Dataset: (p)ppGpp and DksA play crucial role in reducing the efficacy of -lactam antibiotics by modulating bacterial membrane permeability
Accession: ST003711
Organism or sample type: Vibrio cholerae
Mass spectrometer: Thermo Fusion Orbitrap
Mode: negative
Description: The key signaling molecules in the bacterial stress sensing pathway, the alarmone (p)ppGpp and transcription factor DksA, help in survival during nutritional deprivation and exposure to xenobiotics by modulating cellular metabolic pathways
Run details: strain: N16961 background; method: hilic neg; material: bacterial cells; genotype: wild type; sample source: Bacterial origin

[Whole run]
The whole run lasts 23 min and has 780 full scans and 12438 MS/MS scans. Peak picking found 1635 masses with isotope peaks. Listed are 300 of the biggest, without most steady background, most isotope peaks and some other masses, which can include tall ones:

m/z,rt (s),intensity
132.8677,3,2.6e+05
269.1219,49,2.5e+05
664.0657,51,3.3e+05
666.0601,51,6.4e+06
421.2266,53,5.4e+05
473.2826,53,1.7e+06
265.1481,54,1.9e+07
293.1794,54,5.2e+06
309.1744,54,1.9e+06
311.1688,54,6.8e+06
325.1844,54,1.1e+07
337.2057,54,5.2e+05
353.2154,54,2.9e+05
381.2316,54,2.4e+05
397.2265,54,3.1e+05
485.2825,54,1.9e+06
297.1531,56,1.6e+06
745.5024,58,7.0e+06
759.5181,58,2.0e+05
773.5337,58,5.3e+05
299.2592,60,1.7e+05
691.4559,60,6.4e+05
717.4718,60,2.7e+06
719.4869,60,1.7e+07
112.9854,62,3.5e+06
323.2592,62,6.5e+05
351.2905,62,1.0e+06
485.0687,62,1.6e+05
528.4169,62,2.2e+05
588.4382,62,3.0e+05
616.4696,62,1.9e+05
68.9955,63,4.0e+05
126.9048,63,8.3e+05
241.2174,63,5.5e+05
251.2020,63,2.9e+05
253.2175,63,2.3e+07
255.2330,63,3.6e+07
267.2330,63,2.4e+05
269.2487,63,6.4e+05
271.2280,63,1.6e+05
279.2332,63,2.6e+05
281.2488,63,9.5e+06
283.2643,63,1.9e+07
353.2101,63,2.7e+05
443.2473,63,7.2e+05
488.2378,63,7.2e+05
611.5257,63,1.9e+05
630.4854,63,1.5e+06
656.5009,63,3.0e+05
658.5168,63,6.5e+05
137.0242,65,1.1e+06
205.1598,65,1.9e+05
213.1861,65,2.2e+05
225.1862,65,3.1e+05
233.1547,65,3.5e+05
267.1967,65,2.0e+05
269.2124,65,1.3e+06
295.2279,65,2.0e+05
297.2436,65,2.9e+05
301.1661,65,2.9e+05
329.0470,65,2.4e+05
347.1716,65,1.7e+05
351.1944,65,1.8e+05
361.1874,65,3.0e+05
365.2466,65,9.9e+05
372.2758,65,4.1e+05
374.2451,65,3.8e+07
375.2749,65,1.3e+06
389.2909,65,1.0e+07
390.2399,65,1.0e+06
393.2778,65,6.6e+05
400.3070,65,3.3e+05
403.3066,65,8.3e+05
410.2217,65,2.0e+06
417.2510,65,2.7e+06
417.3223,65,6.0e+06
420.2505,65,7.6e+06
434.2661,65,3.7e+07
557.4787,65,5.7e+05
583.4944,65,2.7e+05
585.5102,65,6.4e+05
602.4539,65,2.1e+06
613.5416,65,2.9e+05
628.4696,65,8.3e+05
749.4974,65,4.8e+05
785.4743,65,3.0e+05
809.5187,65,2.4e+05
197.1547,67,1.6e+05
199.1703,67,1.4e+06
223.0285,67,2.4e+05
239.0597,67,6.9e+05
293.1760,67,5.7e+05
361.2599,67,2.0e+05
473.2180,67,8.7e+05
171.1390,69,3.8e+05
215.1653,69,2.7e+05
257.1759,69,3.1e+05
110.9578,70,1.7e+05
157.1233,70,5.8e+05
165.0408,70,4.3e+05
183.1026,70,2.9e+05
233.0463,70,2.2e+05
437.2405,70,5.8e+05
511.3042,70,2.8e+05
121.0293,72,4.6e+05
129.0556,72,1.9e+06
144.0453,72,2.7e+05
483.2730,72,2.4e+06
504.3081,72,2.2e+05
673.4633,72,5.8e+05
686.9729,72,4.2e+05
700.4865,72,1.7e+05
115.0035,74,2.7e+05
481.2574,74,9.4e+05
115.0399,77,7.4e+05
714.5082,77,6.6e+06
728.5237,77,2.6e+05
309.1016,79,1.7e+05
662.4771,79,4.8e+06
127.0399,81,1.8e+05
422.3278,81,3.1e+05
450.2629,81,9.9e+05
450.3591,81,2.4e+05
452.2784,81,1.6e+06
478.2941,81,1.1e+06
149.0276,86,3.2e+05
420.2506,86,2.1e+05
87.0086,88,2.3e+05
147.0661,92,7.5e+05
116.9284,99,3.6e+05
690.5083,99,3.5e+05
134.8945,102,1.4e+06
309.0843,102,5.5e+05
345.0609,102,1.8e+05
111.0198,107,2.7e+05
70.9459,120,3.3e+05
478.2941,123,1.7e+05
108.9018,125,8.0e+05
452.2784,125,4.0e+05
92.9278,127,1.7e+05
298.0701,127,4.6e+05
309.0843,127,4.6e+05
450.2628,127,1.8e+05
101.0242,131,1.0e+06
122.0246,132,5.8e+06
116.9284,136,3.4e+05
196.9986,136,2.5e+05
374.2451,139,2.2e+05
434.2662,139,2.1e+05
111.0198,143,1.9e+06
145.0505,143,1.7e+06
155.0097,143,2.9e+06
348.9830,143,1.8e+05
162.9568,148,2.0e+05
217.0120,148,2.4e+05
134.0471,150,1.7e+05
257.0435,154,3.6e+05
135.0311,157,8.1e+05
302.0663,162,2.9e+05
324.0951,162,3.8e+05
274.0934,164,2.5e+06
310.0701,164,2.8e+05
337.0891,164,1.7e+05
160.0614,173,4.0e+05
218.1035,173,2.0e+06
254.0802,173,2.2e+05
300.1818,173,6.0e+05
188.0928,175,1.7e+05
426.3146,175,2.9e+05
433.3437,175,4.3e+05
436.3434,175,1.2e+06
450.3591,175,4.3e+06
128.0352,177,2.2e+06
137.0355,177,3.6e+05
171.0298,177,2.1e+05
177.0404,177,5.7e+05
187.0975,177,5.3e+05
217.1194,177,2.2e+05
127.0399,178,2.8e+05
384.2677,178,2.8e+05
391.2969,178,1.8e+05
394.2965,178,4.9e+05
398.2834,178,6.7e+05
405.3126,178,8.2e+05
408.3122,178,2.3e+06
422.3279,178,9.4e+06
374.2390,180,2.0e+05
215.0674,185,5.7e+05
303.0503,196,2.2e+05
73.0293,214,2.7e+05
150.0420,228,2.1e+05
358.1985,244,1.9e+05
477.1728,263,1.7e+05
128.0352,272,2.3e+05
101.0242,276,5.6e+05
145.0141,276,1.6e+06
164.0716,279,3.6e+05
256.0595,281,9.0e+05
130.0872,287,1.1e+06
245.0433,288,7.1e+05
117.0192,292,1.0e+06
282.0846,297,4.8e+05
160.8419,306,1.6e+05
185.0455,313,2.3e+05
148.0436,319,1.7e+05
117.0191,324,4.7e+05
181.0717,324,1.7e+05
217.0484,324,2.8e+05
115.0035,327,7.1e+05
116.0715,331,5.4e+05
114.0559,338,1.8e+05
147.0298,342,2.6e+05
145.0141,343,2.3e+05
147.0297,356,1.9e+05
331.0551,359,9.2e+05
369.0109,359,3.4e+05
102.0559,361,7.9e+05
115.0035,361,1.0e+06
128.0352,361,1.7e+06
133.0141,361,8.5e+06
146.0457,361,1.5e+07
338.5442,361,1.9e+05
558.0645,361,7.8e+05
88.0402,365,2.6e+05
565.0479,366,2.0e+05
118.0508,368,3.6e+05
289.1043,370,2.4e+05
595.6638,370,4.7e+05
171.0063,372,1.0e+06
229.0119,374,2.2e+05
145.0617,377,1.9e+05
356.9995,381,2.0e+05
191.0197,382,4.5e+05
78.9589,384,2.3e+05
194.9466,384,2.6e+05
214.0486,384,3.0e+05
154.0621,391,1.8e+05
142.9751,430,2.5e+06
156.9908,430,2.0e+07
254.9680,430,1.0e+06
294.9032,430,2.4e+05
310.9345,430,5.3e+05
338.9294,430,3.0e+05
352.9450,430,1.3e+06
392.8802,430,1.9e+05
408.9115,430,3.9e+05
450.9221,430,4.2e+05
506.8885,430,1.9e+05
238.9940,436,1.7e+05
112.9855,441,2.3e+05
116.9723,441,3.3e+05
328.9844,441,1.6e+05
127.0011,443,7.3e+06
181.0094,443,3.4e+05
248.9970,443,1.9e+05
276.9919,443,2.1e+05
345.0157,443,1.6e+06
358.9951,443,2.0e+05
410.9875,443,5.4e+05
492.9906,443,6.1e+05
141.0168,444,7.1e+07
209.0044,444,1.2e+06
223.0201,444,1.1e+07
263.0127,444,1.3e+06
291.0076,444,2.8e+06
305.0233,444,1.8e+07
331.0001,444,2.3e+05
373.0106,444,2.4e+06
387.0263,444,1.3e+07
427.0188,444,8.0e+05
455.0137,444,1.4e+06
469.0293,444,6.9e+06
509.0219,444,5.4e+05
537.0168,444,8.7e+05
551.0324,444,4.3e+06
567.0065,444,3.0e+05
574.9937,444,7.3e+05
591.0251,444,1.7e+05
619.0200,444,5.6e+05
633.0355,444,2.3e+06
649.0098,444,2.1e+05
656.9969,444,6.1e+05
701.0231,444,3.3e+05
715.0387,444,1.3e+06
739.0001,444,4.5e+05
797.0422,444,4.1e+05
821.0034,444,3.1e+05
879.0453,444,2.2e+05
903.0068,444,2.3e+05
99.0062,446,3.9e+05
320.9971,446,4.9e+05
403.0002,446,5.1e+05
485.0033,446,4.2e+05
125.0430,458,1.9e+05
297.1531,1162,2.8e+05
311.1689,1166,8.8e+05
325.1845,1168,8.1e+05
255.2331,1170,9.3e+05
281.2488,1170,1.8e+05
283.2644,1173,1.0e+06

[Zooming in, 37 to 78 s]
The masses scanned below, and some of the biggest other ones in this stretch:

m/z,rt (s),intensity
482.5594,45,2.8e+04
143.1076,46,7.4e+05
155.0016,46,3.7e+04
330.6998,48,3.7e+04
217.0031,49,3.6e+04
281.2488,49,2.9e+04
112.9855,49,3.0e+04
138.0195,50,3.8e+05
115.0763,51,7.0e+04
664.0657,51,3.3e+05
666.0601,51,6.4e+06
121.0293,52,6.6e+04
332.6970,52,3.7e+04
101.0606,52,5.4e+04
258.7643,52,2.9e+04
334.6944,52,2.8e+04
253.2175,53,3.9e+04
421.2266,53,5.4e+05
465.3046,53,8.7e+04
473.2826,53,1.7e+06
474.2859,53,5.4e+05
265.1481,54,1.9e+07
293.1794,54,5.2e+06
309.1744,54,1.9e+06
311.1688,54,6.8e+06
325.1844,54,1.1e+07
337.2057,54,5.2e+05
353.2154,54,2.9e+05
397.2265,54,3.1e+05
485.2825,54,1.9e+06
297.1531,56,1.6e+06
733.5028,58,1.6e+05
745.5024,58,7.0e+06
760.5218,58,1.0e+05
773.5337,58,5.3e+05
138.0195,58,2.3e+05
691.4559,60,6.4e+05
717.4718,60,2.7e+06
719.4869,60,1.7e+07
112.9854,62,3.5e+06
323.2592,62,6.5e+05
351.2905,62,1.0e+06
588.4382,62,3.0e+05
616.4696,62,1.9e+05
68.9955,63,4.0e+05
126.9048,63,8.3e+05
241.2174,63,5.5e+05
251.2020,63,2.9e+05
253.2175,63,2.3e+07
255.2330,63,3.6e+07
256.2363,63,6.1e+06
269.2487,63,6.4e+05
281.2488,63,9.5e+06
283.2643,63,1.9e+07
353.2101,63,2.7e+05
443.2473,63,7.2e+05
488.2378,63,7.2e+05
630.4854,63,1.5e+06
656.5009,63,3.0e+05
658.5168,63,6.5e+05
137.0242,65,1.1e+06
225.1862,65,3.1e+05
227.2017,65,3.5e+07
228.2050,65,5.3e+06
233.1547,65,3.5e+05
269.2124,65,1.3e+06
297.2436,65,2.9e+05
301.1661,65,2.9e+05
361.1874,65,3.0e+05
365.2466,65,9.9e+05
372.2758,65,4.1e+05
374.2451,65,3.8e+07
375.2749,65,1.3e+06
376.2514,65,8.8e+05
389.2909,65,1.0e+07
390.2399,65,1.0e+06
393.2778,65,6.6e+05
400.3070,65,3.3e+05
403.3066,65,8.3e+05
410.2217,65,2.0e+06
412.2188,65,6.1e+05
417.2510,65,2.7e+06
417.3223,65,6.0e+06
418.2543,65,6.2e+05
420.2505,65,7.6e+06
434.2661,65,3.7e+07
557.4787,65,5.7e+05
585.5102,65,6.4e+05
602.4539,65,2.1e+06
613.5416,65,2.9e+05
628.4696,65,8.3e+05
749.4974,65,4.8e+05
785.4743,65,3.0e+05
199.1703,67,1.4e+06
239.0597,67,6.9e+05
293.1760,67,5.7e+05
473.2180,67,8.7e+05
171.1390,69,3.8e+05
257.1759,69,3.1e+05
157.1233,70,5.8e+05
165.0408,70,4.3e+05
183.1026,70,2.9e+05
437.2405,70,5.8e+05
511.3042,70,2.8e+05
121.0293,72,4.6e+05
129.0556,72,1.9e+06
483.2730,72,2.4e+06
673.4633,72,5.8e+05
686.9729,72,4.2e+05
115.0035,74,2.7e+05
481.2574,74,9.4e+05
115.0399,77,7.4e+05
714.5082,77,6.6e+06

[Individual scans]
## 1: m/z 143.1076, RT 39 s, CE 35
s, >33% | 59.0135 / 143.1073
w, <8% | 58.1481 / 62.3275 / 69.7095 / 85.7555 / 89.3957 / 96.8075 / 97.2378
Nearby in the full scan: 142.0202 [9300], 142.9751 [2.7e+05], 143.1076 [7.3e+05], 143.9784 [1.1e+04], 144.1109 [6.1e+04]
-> C8H15O2-; most likely C8H16O2 as [M-H]-. No structure assigned. This scan alone may not settle the call.
Annotated peaks: 59.0135 C2H3O2- loss of C6H12; 143.1073 C8H15O2- precursor
Chance of each structure for C8H16O2 [M-H]-: Hexyl acetate, CCCCCCOC(C)=O, p=22%; something else, p=78%

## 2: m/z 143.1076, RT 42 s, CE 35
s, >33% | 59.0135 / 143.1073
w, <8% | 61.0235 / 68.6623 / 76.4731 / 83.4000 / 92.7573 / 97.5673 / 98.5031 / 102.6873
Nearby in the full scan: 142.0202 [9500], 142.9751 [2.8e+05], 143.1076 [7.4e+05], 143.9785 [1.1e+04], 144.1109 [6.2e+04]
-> C8H15O2-; most likely C8H16O2 as [M-H]-. No structure assigned. This scan alone may not settle the call.
Annotated peaks: 59.0135 C2H3O2- loss of C6H12; 143.1073 C8H15O2- precursor
Chance of each structure for C8H16O2 [M-H]-: Hexyl acetate, CCCCCCOC(C)=O, p=22%; something else, p=78%

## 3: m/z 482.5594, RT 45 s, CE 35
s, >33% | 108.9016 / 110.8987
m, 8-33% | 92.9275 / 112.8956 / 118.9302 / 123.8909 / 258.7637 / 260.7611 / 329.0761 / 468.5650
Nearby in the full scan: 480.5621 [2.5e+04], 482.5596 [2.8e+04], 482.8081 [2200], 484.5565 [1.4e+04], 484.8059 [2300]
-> Reads as inorganic or metal-containing ion.

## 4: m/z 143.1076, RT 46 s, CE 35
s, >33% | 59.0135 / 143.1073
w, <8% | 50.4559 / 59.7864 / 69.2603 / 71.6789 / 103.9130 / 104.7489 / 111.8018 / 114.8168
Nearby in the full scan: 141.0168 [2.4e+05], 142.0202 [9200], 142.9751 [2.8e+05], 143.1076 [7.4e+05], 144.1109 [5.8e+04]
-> C8H15O2-; most likely C8H16O2 as [M-H]-. No structure assigned. This scan alone may not settle the call.
Annotated peaks: 59.0135 C2H3O2- loss of C6H12; 143.1073 C8H15O2- precursor
Chance of each structure for C8H16O2 [M-H]-: Hexyl acetate, CCCCCCOC(C)=O, p=22%; something else, p=78%

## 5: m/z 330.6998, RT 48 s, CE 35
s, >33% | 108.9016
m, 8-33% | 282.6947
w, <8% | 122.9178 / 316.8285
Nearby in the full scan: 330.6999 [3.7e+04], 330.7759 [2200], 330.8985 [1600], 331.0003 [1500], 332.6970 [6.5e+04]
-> Reads as inorganic or metal-containing ion.

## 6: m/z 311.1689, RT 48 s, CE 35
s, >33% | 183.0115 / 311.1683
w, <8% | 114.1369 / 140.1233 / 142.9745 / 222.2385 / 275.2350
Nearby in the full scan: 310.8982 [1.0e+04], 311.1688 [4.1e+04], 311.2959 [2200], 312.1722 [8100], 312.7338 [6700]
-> Best ion formula, uncertain: C17H27O3S-.
Annotated peaks: 183.0115 C8H7O3S-; 311.1683 C17H27O3S- precursor
Chance of each structure for C17H28O3S [M-H]-: C11-LAS, CCCCCCC(CCCC)c1ccc(S(=O)(=O)O)cc1, p=13%; 4-undecan-3-ylbenzenesulfonic acid, CCCCCCCCC(CC)c1ccc(S(=O)(=O)O)cc1, p=4%; something else, p=83%

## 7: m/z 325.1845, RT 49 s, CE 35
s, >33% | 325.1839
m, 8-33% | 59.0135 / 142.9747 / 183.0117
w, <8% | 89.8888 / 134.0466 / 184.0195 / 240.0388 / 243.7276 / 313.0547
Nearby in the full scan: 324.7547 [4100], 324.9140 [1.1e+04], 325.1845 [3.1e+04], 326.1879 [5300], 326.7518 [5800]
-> Tentatively 4-dodecan-6-ylbenzenesulfonic acid, CCCCCCC(CCCCC)c1ccc(S(=O)(=O)O)cc1 or a related isomer (C18H30O3S, [M-H]-). Likely class: Benzene and substituted derivatives. This scan alone may not settle the call.
Annotated peaks: 59.0135 C2H3O2-; 183.0117 C8H7O3S-; 184.0195 C8H8O3S-•; 325.1839 C18H29O3S- precursor

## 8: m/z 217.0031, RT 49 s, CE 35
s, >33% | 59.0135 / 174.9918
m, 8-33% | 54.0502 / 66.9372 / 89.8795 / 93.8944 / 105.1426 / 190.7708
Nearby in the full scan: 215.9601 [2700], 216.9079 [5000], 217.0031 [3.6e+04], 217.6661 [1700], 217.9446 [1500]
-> Precursor loses C2H2O to 174.9918.

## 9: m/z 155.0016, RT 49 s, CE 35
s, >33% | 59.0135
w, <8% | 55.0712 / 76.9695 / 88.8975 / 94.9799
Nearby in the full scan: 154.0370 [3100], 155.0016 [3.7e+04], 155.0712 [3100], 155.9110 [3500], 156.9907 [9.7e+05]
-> Best ion formula, uncertain: C3H7O5S-. This spectrum alone may not be enough to confirm it.
Annotated peaks: 59.0135 C2H3O2- loss of CH4O3S
Chance of each structure for C3H8O5S [M-H]-: LLQ, O=S(=O)(O)CC(O)CO, p=39%; something else, p=61%

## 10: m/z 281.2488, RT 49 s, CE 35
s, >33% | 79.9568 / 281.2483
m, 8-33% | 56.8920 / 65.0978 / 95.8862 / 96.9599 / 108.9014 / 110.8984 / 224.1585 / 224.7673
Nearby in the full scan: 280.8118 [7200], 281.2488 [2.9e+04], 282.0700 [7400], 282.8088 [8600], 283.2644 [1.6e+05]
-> Best ion formula, uncertain: C18H33O2-. This scan alone may not settle the call. Much of the strong signal is not assigned to this ion.

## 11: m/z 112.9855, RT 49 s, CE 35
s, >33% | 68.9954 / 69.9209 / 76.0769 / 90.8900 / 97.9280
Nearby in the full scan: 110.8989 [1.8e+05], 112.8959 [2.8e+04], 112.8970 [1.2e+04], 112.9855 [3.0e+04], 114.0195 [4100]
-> The ion is C2F3O2-. This scan alone may not settle the call. Much of the strong signal is not assigned to this ion. The spectrum may be mixed.

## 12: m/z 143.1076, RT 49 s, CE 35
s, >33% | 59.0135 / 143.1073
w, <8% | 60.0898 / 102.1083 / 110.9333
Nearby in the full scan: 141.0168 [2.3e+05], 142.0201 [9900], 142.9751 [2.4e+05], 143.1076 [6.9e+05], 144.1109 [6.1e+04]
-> C8H15O2-; most likely C8H16O2 as [M-H]-. No structure assigned.
Annotated peaks: 59.0135 C2H3O2- loss of C6H12; 143.1073 C8H15O2- precursor
Chance of each structure for C8H16O2 [M-H]-: Hexyl acetate, CCCCCCOC(C)=O, p=25%; something else, p=75%

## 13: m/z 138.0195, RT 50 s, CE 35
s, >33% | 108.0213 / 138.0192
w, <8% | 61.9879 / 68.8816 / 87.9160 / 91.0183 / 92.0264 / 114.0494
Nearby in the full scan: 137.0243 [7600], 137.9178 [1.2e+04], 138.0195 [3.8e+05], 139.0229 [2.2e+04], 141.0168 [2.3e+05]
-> C6H4NO3-; most likely C6H5NO3 as [M-H]-. No structure assigned.

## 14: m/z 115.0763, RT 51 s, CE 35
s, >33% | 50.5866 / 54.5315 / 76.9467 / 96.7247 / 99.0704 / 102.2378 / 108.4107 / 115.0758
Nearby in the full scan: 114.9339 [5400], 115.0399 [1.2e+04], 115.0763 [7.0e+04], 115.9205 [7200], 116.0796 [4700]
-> Best ion formula, uncertain: C6H11O2-. This scan alone may not settle the call. Much of the strong signal is not assigned to this ion.

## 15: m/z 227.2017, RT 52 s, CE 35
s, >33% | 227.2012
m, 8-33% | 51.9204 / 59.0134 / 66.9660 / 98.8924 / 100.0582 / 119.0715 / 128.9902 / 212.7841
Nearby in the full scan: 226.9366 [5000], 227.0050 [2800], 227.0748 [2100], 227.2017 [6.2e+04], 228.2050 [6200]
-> The ion is C14H27O2-.

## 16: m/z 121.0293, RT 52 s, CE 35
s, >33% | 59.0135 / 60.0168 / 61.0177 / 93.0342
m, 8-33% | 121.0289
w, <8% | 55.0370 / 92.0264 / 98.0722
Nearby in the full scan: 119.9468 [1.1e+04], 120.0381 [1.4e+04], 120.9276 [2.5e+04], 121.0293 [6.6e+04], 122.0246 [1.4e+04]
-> The ion is C7H5O2-. May be an in-source fragment.

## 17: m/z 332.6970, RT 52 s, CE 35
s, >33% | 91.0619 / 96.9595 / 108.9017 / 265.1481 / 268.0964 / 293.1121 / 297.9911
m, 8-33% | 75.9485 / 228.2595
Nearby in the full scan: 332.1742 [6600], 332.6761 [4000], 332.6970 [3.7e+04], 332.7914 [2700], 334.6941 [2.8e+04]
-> Reads as inorganic or metal-containing ion. This scan alone may not settle the call.

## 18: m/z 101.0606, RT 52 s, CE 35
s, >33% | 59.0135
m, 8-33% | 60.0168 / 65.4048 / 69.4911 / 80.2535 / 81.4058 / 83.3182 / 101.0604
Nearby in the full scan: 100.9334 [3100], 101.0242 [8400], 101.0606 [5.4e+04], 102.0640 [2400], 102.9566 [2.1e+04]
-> C5H9O2-; most likely C5H10O2 as [M-H]-. No structure assigned.
Annotated peaks: 59.0135 C2H3O2- loss of C3H6; 101.0604 C5H9O2- precursor
Chance of each structure for C5H10O2 [M-H]-: Propyl acetate, CCCOC(C)=O, p=11%; Isopropyl acetate, CC(=O)OC(C)C, p=11%; something else, p=78%

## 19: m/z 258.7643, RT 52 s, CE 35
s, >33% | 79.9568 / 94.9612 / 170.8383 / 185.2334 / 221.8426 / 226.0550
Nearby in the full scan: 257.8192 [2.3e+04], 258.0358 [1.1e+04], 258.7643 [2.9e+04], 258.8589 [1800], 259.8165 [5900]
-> Reads as inorganic or metal-containing ion.

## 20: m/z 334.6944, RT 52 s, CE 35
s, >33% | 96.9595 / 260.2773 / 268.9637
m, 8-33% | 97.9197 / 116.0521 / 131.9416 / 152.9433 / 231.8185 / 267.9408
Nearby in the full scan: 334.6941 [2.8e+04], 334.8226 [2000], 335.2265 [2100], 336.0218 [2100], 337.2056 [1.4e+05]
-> Reads as inorganic or metal-containing ion.

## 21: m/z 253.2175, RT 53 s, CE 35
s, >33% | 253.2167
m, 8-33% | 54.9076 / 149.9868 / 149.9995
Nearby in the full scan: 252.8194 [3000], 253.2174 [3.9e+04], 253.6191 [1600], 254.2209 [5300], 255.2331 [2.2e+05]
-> Best ion formula, uncertain: C16H29O2-.

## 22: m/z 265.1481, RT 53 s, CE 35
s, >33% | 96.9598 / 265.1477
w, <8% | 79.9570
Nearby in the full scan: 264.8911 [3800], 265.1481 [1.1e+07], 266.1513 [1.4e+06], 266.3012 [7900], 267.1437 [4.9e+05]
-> [M-H]- of C12H26O4S; probably Dodecyl sulfate, CCCCCCCCCCCCOS(=O)(=O)O or a near isomer. Likely class: Organic sulfuric acids and derivatives.
Annotated peaks: 96.9598 HO4S-; 265.1477 C12H25O4S- precursor

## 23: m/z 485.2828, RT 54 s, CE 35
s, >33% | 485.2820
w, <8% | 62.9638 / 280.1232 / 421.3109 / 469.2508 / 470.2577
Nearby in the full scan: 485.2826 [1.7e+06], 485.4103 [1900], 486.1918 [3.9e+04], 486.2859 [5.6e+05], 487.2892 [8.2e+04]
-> Tentatively CC(C)(C)c1cc2c(c(C(C)(C)C)c1)OP(=O)(O)Oc1c(cc(C(C)(C)C)cc1C(C)(C)C)C2 (C29H43O4P, [M-H]-).
Annotated peaks: 280.1232 C15H21O3P-•; 469.2508 C28H38O4P- loss of CH4; 470.2577 C28H39O4P-•; 485.2820 C29H42O4P- precursor
Chance of each structure for C29H43O4P [M-H]-: CC(C)(C)c1cc2c(c(C(C)(C)C)c1)OP(=O)(O)Oc1c(cc(C(C)(C)C)cc1C(C)(C)C)C2, p=52%; something else, p=48%

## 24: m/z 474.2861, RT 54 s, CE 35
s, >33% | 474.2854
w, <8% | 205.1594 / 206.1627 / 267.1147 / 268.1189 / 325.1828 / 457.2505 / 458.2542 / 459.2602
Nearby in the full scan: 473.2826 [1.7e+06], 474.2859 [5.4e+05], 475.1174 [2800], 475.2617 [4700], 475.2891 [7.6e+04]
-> Best ion formula, uncertain: C27H40NO6-. This scan alone may not settle the call.
Annotated peaks: 205.1594 C14H21O-; 268.1189 C13H18NO5-; 325.1828 C24H23N-•; 458.2542 C26H36NO6- loss of CH4; 474.2854 C27H40NO6- precursor

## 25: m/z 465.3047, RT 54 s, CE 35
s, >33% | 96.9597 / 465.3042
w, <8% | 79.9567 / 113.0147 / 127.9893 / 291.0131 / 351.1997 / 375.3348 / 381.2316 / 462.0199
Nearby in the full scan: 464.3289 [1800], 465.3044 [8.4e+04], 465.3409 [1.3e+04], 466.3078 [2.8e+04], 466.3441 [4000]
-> Tentatively cholesterol sulfate, CC(C)CCCC(C)C1CCC2C3CC=C4CC(OS(=O)(=O)O)CCC4(C)C3CCC12C or a related isomer (C27H46O4S, [M-H]-). Likely class: Steroids and steroid derivatives.
Annotated peaks: 96.9597 HO4S-; 465.3042 C27H45O4S- precursor
Chance of each structure for C27H46O4S [M-H]-: cholesterol sulfate, CC(C)CCCC(C)C1CCC2C3CC=C4CC(OS(=O)(=O)O)CCC4(C)C3CCC12C, p=30%; CC(CCC(C)(C)C)C1CCC2C3CC=C4CC(OS(=O)(=O)O)CCC4(C)C3CCC12C, p=7%; CC(C)CCCC(C)C1CCC2C3CC=C4C(OS(=O)(=O)O)CCCC4(C)C3CCC12C, p=6%; CC(C)CCCC(C)C1CC2C3CC=C4CC(OS(=O)(=O)O)CCC4(C)C3CCC2(C)C1, p=4%; something else, p=53%

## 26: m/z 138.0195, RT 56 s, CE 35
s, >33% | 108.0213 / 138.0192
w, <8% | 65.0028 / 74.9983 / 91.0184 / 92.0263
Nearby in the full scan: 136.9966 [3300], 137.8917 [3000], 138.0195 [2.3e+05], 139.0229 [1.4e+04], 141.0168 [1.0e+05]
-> C6H4NO3-; most likely C6H5NO3 as [M-H]-. No structure assigned.

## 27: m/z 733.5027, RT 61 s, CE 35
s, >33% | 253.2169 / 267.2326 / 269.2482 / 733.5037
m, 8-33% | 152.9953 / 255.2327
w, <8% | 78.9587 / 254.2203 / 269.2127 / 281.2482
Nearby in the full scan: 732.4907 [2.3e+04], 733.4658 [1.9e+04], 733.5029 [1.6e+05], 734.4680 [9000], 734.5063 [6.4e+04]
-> Level 3: PG 33:1 | C39H75O10P | [M-H]-. Sum composition; the individual chains are not resolved.
Annotated peaks: 78.9587 O3P-; 152.9953 C3H6O5P-; 253.2169 C16H29O2-; 255.2327 C16H31O2-; 267.2326 C17H31O2-; 269.2482 C17H33O2-; 281.2482 C18H33O2-; 733.5037 C39H74O10P- precursor

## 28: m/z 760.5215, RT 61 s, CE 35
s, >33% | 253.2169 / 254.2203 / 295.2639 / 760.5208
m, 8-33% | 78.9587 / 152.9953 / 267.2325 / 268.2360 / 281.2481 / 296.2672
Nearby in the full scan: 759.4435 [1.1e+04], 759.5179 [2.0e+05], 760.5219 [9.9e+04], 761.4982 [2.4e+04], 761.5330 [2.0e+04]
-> Best ion formula, uncertain: C41H76O10P-.

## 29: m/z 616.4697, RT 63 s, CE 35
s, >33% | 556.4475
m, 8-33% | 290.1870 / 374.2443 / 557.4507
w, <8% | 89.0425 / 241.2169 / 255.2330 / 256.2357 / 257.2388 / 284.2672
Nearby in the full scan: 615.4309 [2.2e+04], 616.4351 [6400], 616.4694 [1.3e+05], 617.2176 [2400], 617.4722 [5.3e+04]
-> Precursor loses C2H4O2 to 556.4475. Candidate ion formulas, none certain: C36H62N3O5-, score 0.69. Top candidate: [M-H]- of C36H63N3O5. If C36H62N3O5-: assigned ions: 556.4475 C34H58N3O3-, 374.2443 C21H32N3O3-, 290.1870 C16H24N3O2-, 241.2169 C15H29O2-.

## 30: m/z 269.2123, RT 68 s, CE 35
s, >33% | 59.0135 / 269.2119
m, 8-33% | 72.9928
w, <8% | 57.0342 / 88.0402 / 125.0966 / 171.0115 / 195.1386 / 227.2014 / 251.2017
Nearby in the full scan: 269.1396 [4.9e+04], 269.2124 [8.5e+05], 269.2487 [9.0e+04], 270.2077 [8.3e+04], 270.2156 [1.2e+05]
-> The ion is C16H29O3-.
Annotated peaks: 59.0135 C2H3O2-; 72.9928 C2HO3-; 269.2119 C16H29O3- precursor

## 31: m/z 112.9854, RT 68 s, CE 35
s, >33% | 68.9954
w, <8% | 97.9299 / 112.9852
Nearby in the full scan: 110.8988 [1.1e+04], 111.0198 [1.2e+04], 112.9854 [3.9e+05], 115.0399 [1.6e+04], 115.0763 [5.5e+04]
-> Likely Trifluoroacetic acid, O=C(O)C(F)(F)F (C2HF3O2, [M-H]-). Likely class: Carboxylic acids and derivatives.
Annotated peaks: 68.9954 CF3- loss of CO2; 112.9852 C2F3O2- precursor
Chance of each structure for C2HF3O2 [M-H]-: Trifluoroacetic acid, O=C(O)C(F)(F)F, p=82%; something else, p=18%

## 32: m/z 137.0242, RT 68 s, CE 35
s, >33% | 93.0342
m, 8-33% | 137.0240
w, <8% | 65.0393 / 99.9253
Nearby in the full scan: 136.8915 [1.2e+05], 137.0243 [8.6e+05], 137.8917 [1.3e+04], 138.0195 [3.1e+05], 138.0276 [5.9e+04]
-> Tentatively Salicylic acid, O=C(O)c1ccccc1O (C7H6O3, [M-H]-). Likely class: Benzene and substituted derivatives.
Annotated peaks: 65.0393 C5H5- loss of C2O3; 93.0342 C6H5O- loss of CO2; 137.0240 C7H5O3- precursor
Chance of each structure for C7H6O3 [M-H]-: Salicylic acid, O=C(O)c1ccccc1O, p=50%; 4-Hydroxybenzoic acid, O=C(O)c1ccc(O)cc1, p=7%; 3,4-Dihydroxybenzaldehyde, O=Cc1ccc(O)c(O)c1, p=4%; something else, p=39%

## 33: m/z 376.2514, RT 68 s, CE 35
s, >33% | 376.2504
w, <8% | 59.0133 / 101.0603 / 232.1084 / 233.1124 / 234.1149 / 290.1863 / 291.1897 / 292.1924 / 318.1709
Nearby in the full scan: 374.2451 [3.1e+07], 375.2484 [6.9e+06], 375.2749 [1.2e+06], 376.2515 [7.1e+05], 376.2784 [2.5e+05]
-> No confident match or formula.

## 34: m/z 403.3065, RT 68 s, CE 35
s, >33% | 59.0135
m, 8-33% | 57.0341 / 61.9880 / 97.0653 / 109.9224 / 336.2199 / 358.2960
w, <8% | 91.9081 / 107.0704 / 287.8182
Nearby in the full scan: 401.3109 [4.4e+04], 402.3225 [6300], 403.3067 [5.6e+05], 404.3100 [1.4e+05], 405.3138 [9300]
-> Best ion formula, uncertain: C22H43O6-.
Annotated peaks: 57.0341 C3H5O-; 59.0135 C2H3O2-; 97.0653 C6H9O-; 107.0704 C4H11O3-

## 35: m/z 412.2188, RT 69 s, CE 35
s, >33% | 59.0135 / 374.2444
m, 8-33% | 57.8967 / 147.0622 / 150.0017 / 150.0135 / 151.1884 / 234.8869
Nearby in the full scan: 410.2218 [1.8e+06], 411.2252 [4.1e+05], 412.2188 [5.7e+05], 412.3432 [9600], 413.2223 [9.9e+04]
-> Best ion formula, uncertain: C21H33ClN3O3-. What was isolated is the M+2 isotope of that ion.

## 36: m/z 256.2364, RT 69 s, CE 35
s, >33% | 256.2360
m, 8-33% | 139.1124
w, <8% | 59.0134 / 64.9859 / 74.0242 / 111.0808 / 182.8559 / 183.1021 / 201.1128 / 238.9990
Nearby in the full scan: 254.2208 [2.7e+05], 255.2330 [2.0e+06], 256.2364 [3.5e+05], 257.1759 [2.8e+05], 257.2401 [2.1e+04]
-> C16H31O2-; most likely C16H32O2 as [M-H]-. No structure assigned. What was isolated is the M+1 isotope of that ion.

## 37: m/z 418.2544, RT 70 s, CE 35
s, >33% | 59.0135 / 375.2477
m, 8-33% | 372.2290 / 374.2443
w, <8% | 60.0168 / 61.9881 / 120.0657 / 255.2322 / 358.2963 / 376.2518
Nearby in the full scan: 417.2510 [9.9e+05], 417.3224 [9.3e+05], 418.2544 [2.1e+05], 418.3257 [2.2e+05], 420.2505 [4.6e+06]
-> Precursor loses HNCO to 375.2477. The spectrum may be mixed.

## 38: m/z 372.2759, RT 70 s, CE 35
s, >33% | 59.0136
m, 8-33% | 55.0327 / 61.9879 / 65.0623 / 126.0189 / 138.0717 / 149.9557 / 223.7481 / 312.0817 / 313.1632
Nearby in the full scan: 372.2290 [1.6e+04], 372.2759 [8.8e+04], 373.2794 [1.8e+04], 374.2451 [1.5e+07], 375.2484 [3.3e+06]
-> Best ion formula, uncertain: C20H38NO5-.
Annotated peaks: 59.0136 C2H3O2-; 126.0189 C5H4NO3-

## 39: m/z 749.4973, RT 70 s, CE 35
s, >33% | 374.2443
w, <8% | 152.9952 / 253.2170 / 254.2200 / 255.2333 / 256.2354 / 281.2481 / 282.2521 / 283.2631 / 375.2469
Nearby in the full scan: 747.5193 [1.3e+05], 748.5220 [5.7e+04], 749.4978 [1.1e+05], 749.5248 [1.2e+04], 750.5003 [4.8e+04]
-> Best ion formula, uncertain: C42H65N6O6-. Likely class: Benzene and substituted derivatives. Another ion of the same compound would help confirm this.
Annotated peaks: 253.2170 C16H29O2-; 255.2333 C16H31O2-; 374.2443 C21H32N3O3-

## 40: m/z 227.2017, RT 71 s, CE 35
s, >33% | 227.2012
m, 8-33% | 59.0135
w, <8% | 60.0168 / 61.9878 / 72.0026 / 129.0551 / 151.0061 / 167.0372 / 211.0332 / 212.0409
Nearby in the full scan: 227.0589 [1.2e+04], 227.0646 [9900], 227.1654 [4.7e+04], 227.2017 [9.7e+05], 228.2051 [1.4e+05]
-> C14H27O2-; most likely C14H28O2 as [M-H]-. No structure assigned. This scan alone may not settle the call.
Annotated peaks: 59.0135 C2H3O2-; 227.2012 C14H27O2- precursor
Chance of each structure for C14H28O2 [M-H]-: Dodecyl acetate, CCCCCCCCCCCCOC(C)=O, p=11%; something else, p=89%

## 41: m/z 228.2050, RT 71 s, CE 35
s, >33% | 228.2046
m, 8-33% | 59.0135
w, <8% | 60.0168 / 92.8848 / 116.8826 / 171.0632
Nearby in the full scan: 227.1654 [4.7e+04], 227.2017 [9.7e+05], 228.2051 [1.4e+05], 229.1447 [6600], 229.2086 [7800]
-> C14H27O2-; most likely C14H28O2 as [M-H]-. No structure assigned. What was isolated is the M+1 isotope of that ion.

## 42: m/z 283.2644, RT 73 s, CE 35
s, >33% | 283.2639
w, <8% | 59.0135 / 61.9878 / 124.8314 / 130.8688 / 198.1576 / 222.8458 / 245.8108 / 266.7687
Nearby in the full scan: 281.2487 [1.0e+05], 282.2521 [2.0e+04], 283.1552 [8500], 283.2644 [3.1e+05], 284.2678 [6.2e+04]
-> Best ion formula, uncertain: C18H35O2-.

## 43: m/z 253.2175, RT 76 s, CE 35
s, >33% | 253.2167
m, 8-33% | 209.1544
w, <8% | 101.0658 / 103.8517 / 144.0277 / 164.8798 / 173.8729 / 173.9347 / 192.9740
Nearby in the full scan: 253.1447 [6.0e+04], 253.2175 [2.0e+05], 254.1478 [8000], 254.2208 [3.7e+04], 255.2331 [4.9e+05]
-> The ion is C16H29O2-. May be an in-source fragment.

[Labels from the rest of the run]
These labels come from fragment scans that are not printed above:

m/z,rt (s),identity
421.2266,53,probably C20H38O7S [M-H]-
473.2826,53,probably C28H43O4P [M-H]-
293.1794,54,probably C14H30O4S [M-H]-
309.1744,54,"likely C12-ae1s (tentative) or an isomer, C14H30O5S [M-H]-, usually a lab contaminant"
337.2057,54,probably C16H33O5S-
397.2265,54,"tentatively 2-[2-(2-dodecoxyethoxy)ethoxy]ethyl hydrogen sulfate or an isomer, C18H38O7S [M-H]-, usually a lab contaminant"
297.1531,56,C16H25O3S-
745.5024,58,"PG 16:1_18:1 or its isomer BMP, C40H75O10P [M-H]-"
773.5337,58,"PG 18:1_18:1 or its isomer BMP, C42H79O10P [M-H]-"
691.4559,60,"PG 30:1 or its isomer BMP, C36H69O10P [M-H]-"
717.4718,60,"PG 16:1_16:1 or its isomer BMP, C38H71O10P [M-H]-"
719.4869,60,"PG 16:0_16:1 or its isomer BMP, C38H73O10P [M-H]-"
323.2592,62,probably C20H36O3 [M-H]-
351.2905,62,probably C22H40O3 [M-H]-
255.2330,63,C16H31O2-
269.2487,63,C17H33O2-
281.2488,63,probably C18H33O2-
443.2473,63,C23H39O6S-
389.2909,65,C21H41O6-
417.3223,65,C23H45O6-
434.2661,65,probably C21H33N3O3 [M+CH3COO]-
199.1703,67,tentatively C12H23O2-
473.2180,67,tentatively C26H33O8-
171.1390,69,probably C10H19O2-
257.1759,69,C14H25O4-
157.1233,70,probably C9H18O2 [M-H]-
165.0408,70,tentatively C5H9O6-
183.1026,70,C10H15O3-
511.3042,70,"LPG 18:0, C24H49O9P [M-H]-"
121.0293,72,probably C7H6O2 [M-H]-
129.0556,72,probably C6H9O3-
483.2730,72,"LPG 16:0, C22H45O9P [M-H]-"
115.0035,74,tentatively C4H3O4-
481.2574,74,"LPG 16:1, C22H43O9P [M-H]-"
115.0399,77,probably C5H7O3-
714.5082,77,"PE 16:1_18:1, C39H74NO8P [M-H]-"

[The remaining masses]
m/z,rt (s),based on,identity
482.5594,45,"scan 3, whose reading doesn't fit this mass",no label
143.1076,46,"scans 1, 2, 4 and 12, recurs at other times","probably C8H16O2 [M-H]- (perhaps background, or a peak's tail)"
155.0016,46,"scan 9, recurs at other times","tentatively C3H7O5S- (perhaps background, or a peak's tail)"
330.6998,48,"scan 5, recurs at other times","probably an inorganic or metal-containing ion (perhaps background, or a peak's tail)"
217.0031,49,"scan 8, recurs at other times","no label (perhaps background, or a peak's tail)"
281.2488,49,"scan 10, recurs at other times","tentatively C18H33O2- (the spectrum may be mixed) (perhaps background, or a peak's tail)"
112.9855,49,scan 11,probably C2F3O2- (the spectrum may be mixed)
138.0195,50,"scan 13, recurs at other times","probably C6H5NO3 [M-H]- (perhaps background, or a peak's tail)"
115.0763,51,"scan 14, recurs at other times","tentatively C6H11O2- (the spectrum may be mixed) (perhaps background, or a peak's tail)"
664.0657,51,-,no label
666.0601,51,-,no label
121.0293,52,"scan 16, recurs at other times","probably C7H5O2- (perhaps background, or a peak's tail)"
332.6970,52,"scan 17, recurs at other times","probably an inorganic or metal-containing ion (perhaps background, or a peak's tail)"
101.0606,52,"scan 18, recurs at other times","probably C5H10O2 [M-H]- (perhaps background, or a peak's tail)"
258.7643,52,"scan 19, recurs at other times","probably an inorganic or metal-containing ion (perhaps background, or a peak's tail)"
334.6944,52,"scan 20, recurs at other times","probably an inorganic or metal-containing ion (perhaps background, or a peak's tail)"
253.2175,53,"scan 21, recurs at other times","tentatively C16H29O2- (perhaps background, or a peak's tail)"
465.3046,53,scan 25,"tentatively cholesterol sulfate or an isomer, C27H46O4S [M-H]-"
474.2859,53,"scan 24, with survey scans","probably an isotope peak of 473.2826, and not the ion that its scan alone suggests"
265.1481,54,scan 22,"likely Dodecyl sulfate or an isomer, C12H26O4S [M-H]-, usually a lab contaminant"
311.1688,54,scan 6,tentatively C17H27O3S-
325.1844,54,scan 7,"tentatively 4-dodecan-6-ylbenzenesulfonic acid or an isomer, C18H30O3S [M-H]-, usually a lab contaminant"
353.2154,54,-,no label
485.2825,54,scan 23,"tentatively CC(C)(C)c1cc2c(c(C(C)(C)C)c1)OP(=O)(O)Oc1c(cc(C(C)(C)C)cc1C(C)(C)C)C2, C29H43O4P [M-H]-, usually a lab contaminant"
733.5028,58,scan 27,"PG 33:1 or its isomer BMP, C39H75O10P [M-H]-"
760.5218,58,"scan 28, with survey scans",probably an isotope peak of 759.5181
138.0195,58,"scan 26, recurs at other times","probably C6H5NO3 [M-H]- (perhaps background, or a peak's tail)"
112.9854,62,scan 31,"likely Trifluoroacetic acid, C2HF3O2 [M-H]-, usually a lab contaminant"
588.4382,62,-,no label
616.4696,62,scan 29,no label
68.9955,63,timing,"probably an in-source fragment of the molecule that gives 112.9854 (likely Trifluoroacetic acid), usually a lab contaminant"
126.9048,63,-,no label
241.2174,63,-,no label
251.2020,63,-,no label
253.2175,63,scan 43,probably C16H29O2-
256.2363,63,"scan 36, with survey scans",probably an isotope peak of 255.2330
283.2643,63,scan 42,tentatively C18H35O2-
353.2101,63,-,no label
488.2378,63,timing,probably [M+CF3COO]- of the molecule that gives 434.2661 (C21H33N3O3)
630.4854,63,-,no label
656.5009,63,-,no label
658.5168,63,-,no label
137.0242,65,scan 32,"tentatively Salicylic acid, C7H6O3 [M-H]-"
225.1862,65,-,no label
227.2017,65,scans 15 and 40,probably C14H28O2 [M-H]-
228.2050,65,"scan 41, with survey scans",probably an isotope peak of 227.2017
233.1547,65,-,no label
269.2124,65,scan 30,C16H29O3-
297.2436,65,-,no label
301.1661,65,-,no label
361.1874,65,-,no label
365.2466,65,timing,probably [M+Cl]- of the molecule that gives 389.2909 (C19H38O4)
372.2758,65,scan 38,tentatively C20H38NO5-
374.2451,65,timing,probably [M-H]- of the molecule that gives 434.2661 (C21H33N3O3)
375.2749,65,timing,probably [M+HCOO]- of the molecule that gives 389.2909 (C19H38O4)
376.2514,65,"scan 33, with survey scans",probably an isotope peak of 374.2451
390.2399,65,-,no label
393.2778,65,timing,probably [M+Cl]- of the molecule that gives 417.3223 (C21H42O4)
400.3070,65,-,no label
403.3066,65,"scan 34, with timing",probably [M+HCOO]- of the molecule that gives 417.3223 (C21H42O4)
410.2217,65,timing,probably [M+Cl]- of the molecule that gives 434.2661 (C21H33N3O3)
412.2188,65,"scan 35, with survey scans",probably an isotope peak of 410.2217
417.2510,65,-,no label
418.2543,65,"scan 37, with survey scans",probably an isotope peak of 417.2510
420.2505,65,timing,probably [M+HCOO]- of the molecule that gives 434.2661 (C21H33N3O3)
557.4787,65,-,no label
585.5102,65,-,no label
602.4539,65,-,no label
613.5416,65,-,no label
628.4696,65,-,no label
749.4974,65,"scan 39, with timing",probably [2M-H]- of the molecule that gives 434.2661 (C21H33N3O3)
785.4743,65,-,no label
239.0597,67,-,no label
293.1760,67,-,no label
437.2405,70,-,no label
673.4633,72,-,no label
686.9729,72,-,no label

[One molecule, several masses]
- At 62 s, 2 masses probably come from one molecule, likely Trifluoroacetic acid (C2HF3O2), usually a lab contaminant: 112.9854 [M-H]- and 68.9955 fragment.
- At 65 s, 6 masses probably come from one molecule, C21H33N3O3: 434.2661 [M+CH3COO]-, 374.2451 [M-H]-, 420.2505 [M+HCOO]-, 410.2217 [M+Cl]-, 488.2378 [M+CF3COO]- and 749.4974 [2M-H]-.
- At 65 s, 3 masses probably come from one molecule, C19H38O4: 389.2909 [M+CH3COO]-, 375.2749 [M+HCOO]- and 365.2466 [M+Cl]-.
- At 65 s, 3 masses probably come from one molecule, C21H42O4: 417.3223 [M+CH3COO]-, 403.3066 [M+HCOO]- and 393.2778 [M+Cl]-.